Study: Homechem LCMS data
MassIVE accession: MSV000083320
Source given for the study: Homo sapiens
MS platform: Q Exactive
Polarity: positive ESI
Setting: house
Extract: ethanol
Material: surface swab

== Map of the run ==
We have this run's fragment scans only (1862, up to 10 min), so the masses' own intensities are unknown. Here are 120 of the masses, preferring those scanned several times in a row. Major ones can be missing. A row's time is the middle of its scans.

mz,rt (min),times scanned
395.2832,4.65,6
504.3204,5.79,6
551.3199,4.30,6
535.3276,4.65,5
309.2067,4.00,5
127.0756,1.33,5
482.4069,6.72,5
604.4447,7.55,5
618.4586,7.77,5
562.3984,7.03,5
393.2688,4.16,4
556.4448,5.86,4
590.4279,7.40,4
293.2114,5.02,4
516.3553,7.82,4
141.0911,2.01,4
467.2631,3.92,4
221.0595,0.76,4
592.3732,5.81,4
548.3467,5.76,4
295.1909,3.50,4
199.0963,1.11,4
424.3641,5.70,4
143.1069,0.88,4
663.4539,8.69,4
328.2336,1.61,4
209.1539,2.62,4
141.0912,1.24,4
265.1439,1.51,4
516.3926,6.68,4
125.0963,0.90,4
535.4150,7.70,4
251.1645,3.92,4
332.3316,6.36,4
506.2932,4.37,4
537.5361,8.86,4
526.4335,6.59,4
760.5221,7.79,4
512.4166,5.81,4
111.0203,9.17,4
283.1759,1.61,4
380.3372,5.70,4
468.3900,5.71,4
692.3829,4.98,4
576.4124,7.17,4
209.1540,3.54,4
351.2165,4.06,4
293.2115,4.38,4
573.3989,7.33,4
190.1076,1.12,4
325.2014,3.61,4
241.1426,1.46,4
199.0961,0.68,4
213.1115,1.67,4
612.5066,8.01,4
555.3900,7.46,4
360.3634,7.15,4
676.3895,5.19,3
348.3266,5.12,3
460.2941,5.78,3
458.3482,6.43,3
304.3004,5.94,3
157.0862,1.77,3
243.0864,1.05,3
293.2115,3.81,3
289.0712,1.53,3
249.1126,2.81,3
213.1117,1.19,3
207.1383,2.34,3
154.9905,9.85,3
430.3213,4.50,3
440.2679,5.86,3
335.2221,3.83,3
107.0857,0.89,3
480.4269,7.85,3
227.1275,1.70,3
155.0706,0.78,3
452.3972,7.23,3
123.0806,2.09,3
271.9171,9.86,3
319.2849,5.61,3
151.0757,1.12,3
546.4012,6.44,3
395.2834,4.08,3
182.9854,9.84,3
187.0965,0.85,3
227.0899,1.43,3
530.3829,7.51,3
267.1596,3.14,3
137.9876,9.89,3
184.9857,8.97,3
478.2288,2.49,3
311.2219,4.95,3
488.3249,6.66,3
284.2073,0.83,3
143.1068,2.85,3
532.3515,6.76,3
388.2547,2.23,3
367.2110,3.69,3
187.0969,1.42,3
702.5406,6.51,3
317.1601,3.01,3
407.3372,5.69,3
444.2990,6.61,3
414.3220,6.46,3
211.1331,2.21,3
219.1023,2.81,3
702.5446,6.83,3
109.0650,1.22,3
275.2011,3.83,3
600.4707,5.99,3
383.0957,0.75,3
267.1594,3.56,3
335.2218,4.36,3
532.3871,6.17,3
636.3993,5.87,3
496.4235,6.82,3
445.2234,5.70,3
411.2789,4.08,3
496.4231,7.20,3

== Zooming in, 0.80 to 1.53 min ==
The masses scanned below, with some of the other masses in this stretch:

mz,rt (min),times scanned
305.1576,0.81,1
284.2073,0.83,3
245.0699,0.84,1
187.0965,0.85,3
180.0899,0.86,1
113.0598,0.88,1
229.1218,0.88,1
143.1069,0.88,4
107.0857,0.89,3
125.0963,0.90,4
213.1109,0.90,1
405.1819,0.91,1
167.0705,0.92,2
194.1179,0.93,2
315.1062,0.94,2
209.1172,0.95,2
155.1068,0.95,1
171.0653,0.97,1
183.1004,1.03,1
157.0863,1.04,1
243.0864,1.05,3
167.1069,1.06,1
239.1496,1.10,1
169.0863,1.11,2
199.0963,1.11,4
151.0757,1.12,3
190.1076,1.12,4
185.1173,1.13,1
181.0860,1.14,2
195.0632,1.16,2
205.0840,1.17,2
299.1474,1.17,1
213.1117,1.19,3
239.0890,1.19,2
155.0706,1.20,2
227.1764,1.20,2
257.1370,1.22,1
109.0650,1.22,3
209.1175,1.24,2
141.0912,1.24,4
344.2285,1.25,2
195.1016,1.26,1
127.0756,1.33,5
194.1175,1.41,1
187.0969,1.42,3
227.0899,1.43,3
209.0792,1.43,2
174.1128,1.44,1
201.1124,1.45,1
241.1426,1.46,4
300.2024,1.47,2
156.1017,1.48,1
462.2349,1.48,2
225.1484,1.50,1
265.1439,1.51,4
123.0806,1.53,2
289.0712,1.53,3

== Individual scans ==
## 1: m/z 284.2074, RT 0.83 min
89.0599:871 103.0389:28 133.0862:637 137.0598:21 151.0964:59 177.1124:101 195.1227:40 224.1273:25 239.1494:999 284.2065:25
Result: [M+NH4]+ of C12H26O6; best candidate, uncertain: 3,6,9,12,15-Pentaoxaheptadecan-1-ol, CCOCCOCCOCCOCCOCCO. Confidence 0.55. Class: Organooxygen compounds.
Annotated peaks:
89.0599 C4H9O2+
133.0862 C6H13O3+
151.0964 C6H15O4+
195.1227 C8H19O5+ loss of C4H11NO
239.1494 C10H23O6+ loss of C2H7N
284.2065 precursor
Structure candidates for C12H26O6 [M+NH4]+, most likely first:
3,6,9,12,15-Pentaoxaheptadecan-1-ol, CCOCCOCCOCCOCCOCCO 0.55
other 0.45

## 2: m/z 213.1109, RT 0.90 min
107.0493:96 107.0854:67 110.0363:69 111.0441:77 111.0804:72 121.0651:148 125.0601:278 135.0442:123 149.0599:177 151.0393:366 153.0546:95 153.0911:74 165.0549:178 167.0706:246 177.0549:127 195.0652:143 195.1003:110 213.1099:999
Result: Ion formula probably C9H18NaO4+. The call may need more than this one scan.

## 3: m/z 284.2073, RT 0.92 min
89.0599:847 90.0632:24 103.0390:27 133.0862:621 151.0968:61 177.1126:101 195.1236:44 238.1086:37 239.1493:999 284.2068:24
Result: [M+NH4]+ of C12H26O6; best candidate, uncertain: 3,6,9,12,15-Pentaoxaheptadecan-1-ol, CCOCCOCCOCCOCCOCCO. Confidence 0.55. Class: Organooxygen compounds.
Annotated peaks:
89.0599 C4H9O2+
133.0862 C6H13O3+
151.0968 C6H15O4+
195.1236 C8H19O5+ loss of C4H11NO
239.1493 C10H23O6+ loss of C2H7N
284.2068 precursor
Structure candidates for C12H26O6 [M+NH4]+, most likely first:
3,6,9,12,15-Pentaoxaheptadecan-1-ol, CCOCCOCCOCCOCCOCCO 0.55
other 0.45

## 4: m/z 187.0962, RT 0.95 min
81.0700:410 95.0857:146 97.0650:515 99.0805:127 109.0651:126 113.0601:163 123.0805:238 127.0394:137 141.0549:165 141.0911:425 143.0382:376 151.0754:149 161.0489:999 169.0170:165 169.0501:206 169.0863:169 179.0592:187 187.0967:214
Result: Likely formula C9H14O4 ([M+H]+, ion C9H15O4+). Confidence 0.81.
Annotated peaks:
81.0700 C6H9+
95.0857 C7H11+ loss of C2H4O4
97.0650 C6H9O+ loss of C3H6O3
99.0805 C6H11O+ loss of C3H4O3
109.0651 C7H9O+ loss of C2H6O3
113.0601 C6H9O2+ loss of C3H6O2
123.0805 C8H11O+ loss of CH2O2 + H2O
127.0394 C6H7O3+ loss of C3H8O
141.0549 C7H9O3+ loss of C2H6O
141.0911 C8H13O2+ loss of CH2O2
151.0754 C9H11O2+ loss of 2 H2O
169.0863 C9H13O3+ loss of H2O
187.0967 precursor

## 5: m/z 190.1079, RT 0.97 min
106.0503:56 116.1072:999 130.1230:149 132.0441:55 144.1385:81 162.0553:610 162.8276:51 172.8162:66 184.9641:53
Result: Ion formula probably C8H16NO4+. Confidence 0.82. Class: Carboxylic acids and derivatives.
Annotated peaks:
106.0503 C3H8NO3+ loss of C5H8O
116.1072 C6H14NO+ loss of C2H2O3

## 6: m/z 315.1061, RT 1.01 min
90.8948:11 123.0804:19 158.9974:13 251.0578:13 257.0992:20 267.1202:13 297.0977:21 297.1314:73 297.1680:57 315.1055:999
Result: Ion formula probably C12H20NaO8+. This scan alone may not settle the call.

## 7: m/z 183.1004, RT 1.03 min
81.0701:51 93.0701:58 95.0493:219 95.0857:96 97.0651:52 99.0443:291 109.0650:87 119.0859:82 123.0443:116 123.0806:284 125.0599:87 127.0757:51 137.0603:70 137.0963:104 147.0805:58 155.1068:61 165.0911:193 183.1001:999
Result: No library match. Formula: undetermined. Small ions: 155.1068 C9H15O2+, 137.0963 C9H13O+, 137.0603 C8H9O2+, 127.0757 C7H11O2+, 125.0599 C7H9O2+, 123.0806 C8H11O+, 123.0443 C7H7O2+, 119.0859 C9H11+, 109.0650 C7H9O+, 99.0443 C5H7O2+, 97.0651 C6H9O+, 95.0857 C7H11+, 95.0493 C6H7O+, 93.0701 C7H9+, 81.0701 C6H9+.

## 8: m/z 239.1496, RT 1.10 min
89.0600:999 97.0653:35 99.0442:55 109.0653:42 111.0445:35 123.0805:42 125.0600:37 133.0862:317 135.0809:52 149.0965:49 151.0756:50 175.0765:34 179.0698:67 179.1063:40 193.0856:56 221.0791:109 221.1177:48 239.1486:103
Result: Ion formula probably C10H23O6+. Confidence 0.59.
Annotated peaks:
89.0600 C4H9O2+
99.0442 C5H7O2+
109.0653 C7H9O+
123.0805 C8H11O+
133.0862 C6H13O3+
135.0809 C9H11O+
149.0965 C10H13O+
151.0756 C9H11O2+
239.1486 precursor
Structure candidates for C10H22O6 [M+H]+, most likely first:
pentaethylene glycol, OCCOCCOCCOCCOCCO 0.43
other 0.57

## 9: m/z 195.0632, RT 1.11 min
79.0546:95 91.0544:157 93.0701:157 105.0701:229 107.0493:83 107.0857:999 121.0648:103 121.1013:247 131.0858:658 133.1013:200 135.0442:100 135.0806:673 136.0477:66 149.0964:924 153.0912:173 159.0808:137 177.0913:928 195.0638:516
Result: Ion formula probably C8H12NaO4+.

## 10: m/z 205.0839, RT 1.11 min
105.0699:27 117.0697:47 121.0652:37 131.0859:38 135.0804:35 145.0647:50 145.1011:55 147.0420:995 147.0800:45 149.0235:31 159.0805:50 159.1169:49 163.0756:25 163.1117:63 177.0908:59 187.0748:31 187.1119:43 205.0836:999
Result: Ion formula probably C10H14NaO3+. Confidence 0.73.
Annotated peaks:
117.0697 C9H9+
145.0647 C10H9O+
147.0420 C7H8NaO2+ loss of C3H6O
147.0800 C10H11O+
205.0836 precursor
Structure candidates for C10H14O3 [M+Na]+, most likely first:
2,2,6-trimethyl-7,7a-dihydro-3aH-1,3-benzodioxol-4-one, CC1=CC(=O)C2OC(C)(C)OC2C1 0.09
2,2-dimethyl-4,4a,8,8a-tetrahydro-1,3-benzodioxin-5-one, CC1(C)OCC2C(=O)C=CCC2O1 0.07
5-[(4S)-2,2-dimethyl-1,3-dioxolan-4-yl]penta-2,4-dienal, CC1(C)OCC(C=CC=CC=O)O1 0.06
2,2,3a-trimethyl-4,7a-dihydro-1,3-benzodioxol-5-one, CC1(C)OC2C=CC(=O)CC2(C)O1 0.04
2,2,7a-trimethyl-3a,4-dihydro-1,3-benzodioxol-5-one, CC1(C)OC2CC(=O)C=CC2(C)O1 0.03
other 0.71

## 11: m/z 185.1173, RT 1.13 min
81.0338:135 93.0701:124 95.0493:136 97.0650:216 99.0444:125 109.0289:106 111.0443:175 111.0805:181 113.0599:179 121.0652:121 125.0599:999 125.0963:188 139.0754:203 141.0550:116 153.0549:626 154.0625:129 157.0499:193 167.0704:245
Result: Likely formula C10H16O3 ([M+H]+, ion C10H17O3+). Confidence 0.85.
Annotated peaks:
81.0338 C5H5O+
93.0701 C7H9+ loss of C3H8O3
95.0493 C6H7O+ loss of C4H10O2
97.0650 C6H9O+ loss of C4H8O2
99.0444 C5H7O2+ loss of C5H10O
111.0443 C6H7O2+ loss of C4H10O
111.0805 C7H11O+ loss of C3H6O2
113.0599 C6H9O2+ loss of C4H8O
121.0652 C8H9O+
125.0599 C7H9O2+ loss of C3H8O
125.0963 C8H13O+ loss of C2H4O2
139.0754 C8H11O2+ loss of C2H6O
141.0550 C7H9O3+ loss of C3H8

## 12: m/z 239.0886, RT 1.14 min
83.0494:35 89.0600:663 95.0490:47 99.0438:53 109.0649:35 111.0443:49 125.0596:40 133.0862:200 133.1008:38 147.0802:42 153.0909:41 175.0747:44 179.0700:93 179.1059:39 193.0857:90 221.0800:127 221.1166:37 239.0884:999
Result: Likely formula C10H16O5 ([M+Na]+, ion C10H16NaO5+). Confidence 0.90.
Annotated peaks:
83.0494 C5H7O+
89.0600 C4H9O2+
95.0490 C6H7O+
99.0438 C5H7O2+
109.0649 C7H9O+
111.0443 C6H7O2+
125.0596 C7H9O2+
133.0862 C6H13O3+
147.0802 C10H11O+
153.0909 C9H13O2+ loss of CH3NaO3
179.0700 C10H11O3+
239.0884 precursor

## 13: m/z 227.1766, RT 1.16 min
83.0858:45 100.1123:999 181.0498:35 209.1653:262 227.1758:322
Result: [M+H]+ of C12H22N2O2; best candidate, uncertain: 1,8-diazacyclotetradecane-2,7-dione, O=C1CCCCC(=O)NCCCCCCN1. Confidence 0.64.
Annotated peaks:
83.0858 C6H11+
100.1123 C6H14N+
209.1653 C12H21N2O+ loss of H2O
227.1758 precursor
Structure candidates for C12H22N2O2 [M+H]+, most likely first:
1,8-diazacyclotetradecane-2,7-dione, O=C1CCCCC(=O)NCCCCCCN1 0.64
other 0.36

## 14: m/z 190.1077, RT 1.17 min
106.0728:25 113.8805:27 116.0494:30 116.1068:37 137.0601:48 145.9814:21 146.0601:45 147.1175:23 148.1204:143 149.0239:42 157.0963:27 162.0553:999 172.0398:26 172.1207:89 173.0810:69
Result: Ion formula probably C8H16NO4+. This scan alone may not settle the call. Some main peaks are unassigned, so the spectrum may be mixed.

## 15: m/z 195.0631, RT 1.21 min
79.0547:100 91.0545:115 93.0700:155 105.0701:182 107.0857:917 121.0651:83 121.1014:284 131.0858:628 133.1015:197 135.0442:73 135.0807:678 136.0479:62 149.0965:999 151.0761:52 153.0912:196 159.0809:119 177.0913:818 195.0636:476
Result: Ion formula probably C8H12NaO4+.

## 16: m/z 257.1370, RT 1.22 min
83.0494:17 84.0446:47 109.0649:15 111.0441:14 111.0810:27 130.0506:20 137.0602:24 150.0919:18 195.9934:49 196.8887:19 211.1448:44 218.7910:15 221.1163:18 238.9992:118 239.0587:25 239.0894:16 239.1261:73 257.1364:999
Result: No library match. Formula: undetermined. Mass differences fit H2O to 239.1261, 2 H2O to 221.1163. Small ions: 150.0919 C9H12NO+, 137.0602 C8H9O2+, 111.0810 C7H11O+, 111.0441 C6H7O2+, 109.0649 C7H9O+, 84.0446 C4H6NO+, 83.0494 C5H7O+. Possible markers: 84.0446 (glutamate or glutamine fragment).

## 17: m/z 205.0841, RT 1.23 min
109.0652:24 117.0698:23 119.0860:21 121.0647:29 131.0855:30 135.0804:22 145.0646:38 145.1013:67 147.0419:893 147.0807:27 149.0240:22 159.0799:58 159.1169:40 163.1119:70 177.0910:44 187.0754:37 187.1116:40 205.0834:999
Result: Ion formula probably C10H14NaO3+. Confidence 0.73.
Annotated peaks:
145.0646 C10H9O+
147.0419 C7H8NaO2+ loss of C3H6O
205.0834 precursor
Structure candidates for C10H14O3 [M+Na]+, most likely first:
2,2,6-trimethyl-7,7a-dihydro-3aH-1,3-benzodioxol-4-one, CC1=CC(=O)C2OC(C)(C)OC2C1 0.09
2,2-dimethyl-4,4a,8,8a-tetrahydro-1,3-benzodioxin-5-one, CC1(C)OCC2C(=O)C=CCC2O1 0.07
5-[(4S)-2,2-dimethyl-1,3-dioxolan-4-yl]penta-2,4-dienal, CC1(C)OCC(C=CC=CC=O)O1 0.06
2,2,3a-trimethyl-4,7a-dihydro-1,3-benzodioxol-5-one, CC1(C)OC2C=CC(=O)CC2(C)O1 0.04
2,2,7a-trimethyl-3a,4-dihydro-1,3-benzodioxol-5-one, CC1(C)OC2CC(=O)C=CC2(C)O1 0.03
other 0.71

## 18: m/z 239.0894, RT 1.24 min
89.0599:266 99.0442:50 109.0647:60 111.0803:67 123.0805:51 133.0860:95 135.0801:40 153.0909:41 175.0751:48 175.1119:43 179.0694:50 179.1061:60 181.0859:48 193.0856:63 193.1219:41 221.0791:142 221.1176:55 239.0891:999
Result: Likely formula C10H16O5 ([M+Na]+, ion C10H16NaO5+). Confidence 0.88.
Annotated peaks:
89.0599 C4H9O2+
99.0442 C5H7O2+
109.0647 C7H9O+
111.0803 C7H11O+
123.0805 C8H11O+
133.0860 C6H13O3+
135.0801 C9H11O+
153.0909 C9H13O2+ loss of CH3NaO3
181.0859 C10H13O3+
221.0791 C10H14NaO4+ loss of H2O
239.0891 precursor

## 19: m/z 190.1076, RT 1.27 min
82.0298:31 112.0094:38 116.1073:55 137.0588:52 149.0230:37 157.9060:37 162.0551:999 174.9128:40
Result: Ion formula probably C8H16NO4+. Some main peaks are unassigned, so the spectrum may be mixed.

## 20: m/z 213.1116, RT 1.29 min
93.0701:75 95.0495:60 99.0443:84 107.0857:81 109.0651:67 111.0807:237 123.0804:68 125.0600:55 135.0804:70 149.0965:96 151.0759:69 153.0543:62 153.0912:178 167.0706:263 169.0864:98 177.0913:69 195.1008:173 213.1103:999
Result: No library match. Formula: undetermined. Mass differences fit H2O to 195.1008, C2H6O to 167.0706, C2H4O2 to 153.0912, CH2O2 + H2O to 149.0965. Small ions: 169.0864 C9H13O3+, 151.0759 C9H11O2+, 149.0965 C10H13O+, 135.0804 C9H11O+, 125.0600 C7H9O2+, 123.0804 C8H11O+, 111.0807 C7H11O+, 109.0651 C7H9O+, 107.0857 C8H11+, 99.0443 C5H7O2+, 95.0495 C6H7O+, 93.0701 C7H9+.

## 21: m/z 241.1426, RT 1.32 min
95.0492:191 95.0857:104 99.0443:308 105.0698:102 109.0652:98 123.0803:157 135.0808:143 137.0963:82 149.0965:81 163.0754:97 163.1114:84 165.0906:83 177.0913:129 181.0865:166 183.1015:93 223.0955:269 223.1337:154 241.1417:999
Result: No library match. Formula: undetermined. Small ions: 149.0965 C10H13O+, 137.0963 C9H13O+, 135.0808 C9H11O+, 109.0652 C7H9O+, 105.0698 C8H9+, 99.0443 C5H7O2+, 95.0857 C7H11+, 95.0492 C6H7O+.

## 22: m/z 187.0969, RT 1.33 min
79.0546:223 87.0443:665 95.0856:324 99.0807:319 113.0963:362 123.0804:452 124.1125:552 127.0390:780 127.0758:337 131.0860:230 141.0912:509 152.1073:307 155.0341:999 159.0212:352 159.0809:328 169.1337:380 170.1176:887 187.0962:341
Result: Likely formula C9H14O4 ([M+H]+, ion C9H15O4+). Confidence 0.82.
Annotated peaks:
79.0546 C6H7+
87.0443 C4H7O2+
95.0856 C7H11+ loss of C2H4O4
99.0807 C6H11O+ loss of C3H4O3
113.0963 C7H13O+ loss of C2H2O3
123.0804 C8H11O+ loss of CH2O2 + H2O
127.0390 C6H7O3+ loss of C3H8O
127.0758 C7H11O2+ loss of C2H4O2
141.0912 C8H13O2+ loss of CH2O2
187.0962 precursor

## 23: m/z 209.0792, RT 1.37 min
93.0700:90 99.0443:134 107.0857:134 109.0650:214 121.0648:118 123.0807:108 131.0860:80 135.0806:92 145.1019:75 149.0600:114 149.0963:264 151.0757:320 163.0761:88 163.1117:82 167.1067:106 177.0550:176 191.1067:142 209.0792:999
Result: Appears at about the same time as scan 22, and the two masses fit one molecule, C9H14O4, as [M+H]+ there and [M+Na]+ here. Going by this scan only: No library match. Formula: undetermined. Small ions: 149.0963 C10H13O+, 135.0806 C9H11O+, 123.0807 C8H11O+, 121.0648 C8H9O+, 109.0650 C7H9O+, 107.0857 C8H11+, 99.0443 C5H7O2+, 93.0700 C7H9+.

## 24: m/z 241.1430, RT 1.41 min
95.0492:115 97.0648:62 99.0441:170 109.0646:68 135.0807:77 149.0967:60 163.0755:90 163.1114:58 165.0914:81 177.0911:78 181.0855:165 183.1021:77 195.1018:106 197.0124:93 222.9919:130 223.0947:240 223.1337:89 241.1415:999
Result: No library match. Formula: undetermined. Mass differences fit C2H6O to 195.1018. Small ions: 149.0967 C10H13O+, 135.0807 C9H11O+, 99.0441 C5H7O2+, 97.0648 C6H9O+, 95.0492 C6H7O+.

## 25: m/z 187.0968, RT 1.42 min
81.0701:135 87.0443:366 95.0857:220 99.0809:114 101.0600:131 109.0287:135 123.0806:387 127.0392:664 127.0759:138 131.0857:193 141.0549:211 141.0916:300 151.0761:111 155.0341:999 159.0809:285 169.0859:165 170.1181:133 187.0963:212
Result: Likely formula C9H14O4 ([M+H]+, ion C9H15O4+). Confidence 0.73.
Annotated peaks:
81.0701 C6H9+
87.0443 C4H7O2+
95.0857 C7H11+ loss of C2H4O4
99.0809 C6H11O+ loss of C3H4O3
101.0600 C5H9O2+ loss of C4H6O2
109.0287 C6H5O2+
123.0806 C8H11O+ loss of CH2O2 + H2O
127.0392 C6H7O3+ loss of C3H8O
127.0759 C7H11O2+ loss of C2H4O2
141.0549 C7H9O3+ loss of C2H6O
141.0916 C8H13O2+ loss of CH2O2
151.0761 C9H11O2+ loss of 2 H2O
169.0859 C9H13O3+ loss of H2O
187.0963 precursor

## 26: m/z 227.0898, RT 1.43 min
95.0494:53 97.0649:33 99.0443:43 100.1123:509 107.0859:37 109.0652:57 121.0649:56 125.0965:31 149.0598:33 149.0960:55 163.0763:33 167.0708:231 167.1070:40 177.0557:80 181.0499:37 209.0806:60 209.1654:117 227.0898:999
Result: Ion formula probably C9H16NaO5+. Another ion of the same compound would help confirm this.

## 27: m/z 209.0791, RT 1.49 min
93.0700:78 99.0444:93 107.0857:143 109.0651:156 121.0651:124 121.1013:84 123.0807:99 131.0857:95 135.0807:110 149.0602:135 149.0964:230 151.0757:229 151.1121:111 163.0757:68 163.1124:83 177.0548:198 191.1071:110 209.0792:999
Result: Comes out with scan 22, and together they fit one molecule, C9H14O4, as [M+H]+ there and [M+Na]+ here. From this scan alone: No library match. Formula: undetermined. Small ions: 135.0807 C9H11O+, 131.0857 C10H11+, 123.0807 C8H11O+, 121.1013 C9H13+, 109.0651 C7H9O+, 107.0857 C8H11+, 99.0444 C5H7O2+, 93.0700 C7H9+.

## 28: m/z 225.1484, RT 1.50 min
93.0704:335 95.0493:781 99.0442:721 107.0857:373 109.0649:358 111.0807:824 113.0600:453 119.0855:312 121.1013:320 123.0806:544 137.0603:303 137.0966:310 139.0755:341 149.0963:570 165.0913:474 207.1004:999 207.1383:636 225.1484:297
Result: Likely formula C13H20O3 ([M+H]+, ion C13H21O3+). Confidence 0.87.
Annotated peaks:
93.0704 C7H9+
95.0493 C6H7O+
99.0442 C5H7O2+
107.0857 C8H11+
109.0649 C7H9O+
111.0807 C7H11O+
113.0600 C6H9O2+
119.0855 C9H11+
121.1013 C9H13+
123.0806 C8H11O+
137.0603 C8H9O2+ loss of C5H12O
137.0966 C9H13O+ loss of C4H8O2
139.0755 C8H11O2+ loss of C5H10O
149.0963 C10H13O+ loss of C3H8O2
165.0913 C10H13O2+ loss of C3H8O
207.1383 C13H19O2+ loss of H2O
225.1484 precursor

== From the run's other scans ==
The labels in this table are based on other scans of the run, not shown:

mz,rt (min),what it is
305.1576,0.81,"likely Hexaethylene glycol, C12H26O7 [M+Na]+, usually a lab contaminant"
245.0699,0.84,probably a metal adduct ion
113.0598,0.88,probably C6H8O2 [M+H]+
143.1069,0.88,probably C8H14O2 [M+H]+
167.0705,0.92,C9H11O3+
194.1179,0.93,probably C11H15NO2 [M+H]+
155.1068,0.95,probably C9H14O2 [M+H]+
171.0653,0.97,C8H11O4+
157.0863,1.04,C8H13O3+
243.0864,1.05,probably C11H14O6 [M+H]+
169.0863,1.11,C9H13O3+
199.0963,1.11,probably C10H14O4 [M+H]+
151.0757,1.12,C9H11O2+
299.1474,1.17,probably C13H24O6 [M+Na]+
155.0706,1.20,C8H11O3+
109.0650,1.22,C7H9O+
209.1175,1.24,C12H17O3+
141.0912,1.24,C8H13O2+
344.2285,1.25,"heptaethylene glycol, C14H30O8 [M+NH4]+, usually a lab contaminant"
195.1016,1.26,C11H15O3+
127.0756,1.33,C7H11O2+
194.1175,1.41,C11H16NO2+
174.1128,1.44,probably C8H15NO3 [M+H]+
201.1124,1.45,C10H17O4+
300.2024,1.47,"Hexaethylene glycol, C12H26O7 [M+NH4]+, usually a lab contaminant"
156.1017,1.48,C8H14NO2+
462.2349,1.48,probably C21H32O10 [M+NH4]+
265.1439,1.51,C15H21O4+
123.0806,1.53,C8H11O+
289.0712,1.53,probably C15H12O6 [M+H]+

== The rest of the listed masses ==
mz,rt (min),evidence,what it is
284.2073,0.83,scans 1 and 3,"tentatively 3,6,9,12,15-Pentaoxaheptadecan-1-ol, C12H26O6 [M+NH4]+, usually a lab contaminant"
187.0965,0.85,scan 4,probably C9H14O4 [M+H]+
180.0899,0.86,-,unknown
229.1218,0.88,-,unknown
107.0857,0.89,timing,probably [M+H-2H2O]+ of the molecule that gives 143.1069 (C8H14O2)
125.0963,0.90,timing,probably [M+H-H2O]+ of the molecule that gives 143.1069 (C8H14O2)
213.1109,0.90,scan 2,tentatively C9H18NaO4+
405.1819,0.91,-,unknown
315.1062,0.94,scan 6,tentatively C12H20NaO8+
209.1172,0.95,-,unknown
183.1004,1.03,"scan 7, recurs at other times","unknown (perhaps background, or a peak's tail)"
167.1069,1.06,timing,probably [M+H-H2O]+ of the molecule that gives 185.1173 (C10H16O3)
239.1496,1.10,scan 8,tentatively C10H23O6+
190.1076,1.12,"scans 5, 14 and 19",tentatively C8H16NO4+
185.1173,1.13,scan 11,probably C10H16O3 [M+H]+
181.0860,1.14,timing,probably [M+H-2H2O]+ of the molecule that gives 239.0890 (C10H16O5)
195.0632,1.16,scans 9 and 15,tentatively C8H12NaO4+
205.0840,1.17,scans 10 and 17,tentatively C10H14NaO3+
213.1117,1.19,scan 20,unknown
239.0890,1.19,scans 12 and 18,probably C10H16O5 [M+Na]+
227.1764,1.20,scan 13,"tentatively 1,8-diazacyclotetradecane-2,7-dione, C12H22N2O2 [M+H]+, usually a lab contaminant"
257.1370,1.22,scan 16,unknown
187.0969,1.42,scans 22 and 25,probably C9H14O4 [M+H]+
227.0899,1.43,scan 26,tentatively C9H16NaO5+
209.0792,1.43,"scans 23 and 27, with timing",probably [M+Na]+ of the molecule that gives 187.0969 (C9H14O4)
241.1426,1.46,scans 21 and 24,unknown
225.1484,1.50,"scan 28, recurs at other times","probably C13H20O3 [M+H]+ (perhaps background, or a peak's tail)"

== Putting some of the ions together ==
- At 0.88 min, 3 masses probably come from one molecule, C8H14O2: 143.1069 [M+H]+, 125.0963 [M+H-H2O]+ and 107.0857 [M+H-2H2O]+.
- At 1.13 min, 2 masses probably come from one molecule, C10H16O3: 185.1173 [M+H]+ and 167.1069 [M+H-H2O]+.
- At 1.19 min, 2 masses probably come from one molecule, C10H16O5: 239.0890 [M+Na]+ and 181.0860 [M+H-2H2O]+.
- At 1.42 min, 2 masses probably come from one molecule, C9H14O4: 187.0969 [M+H]+ and 209.0792 [M+Na]+.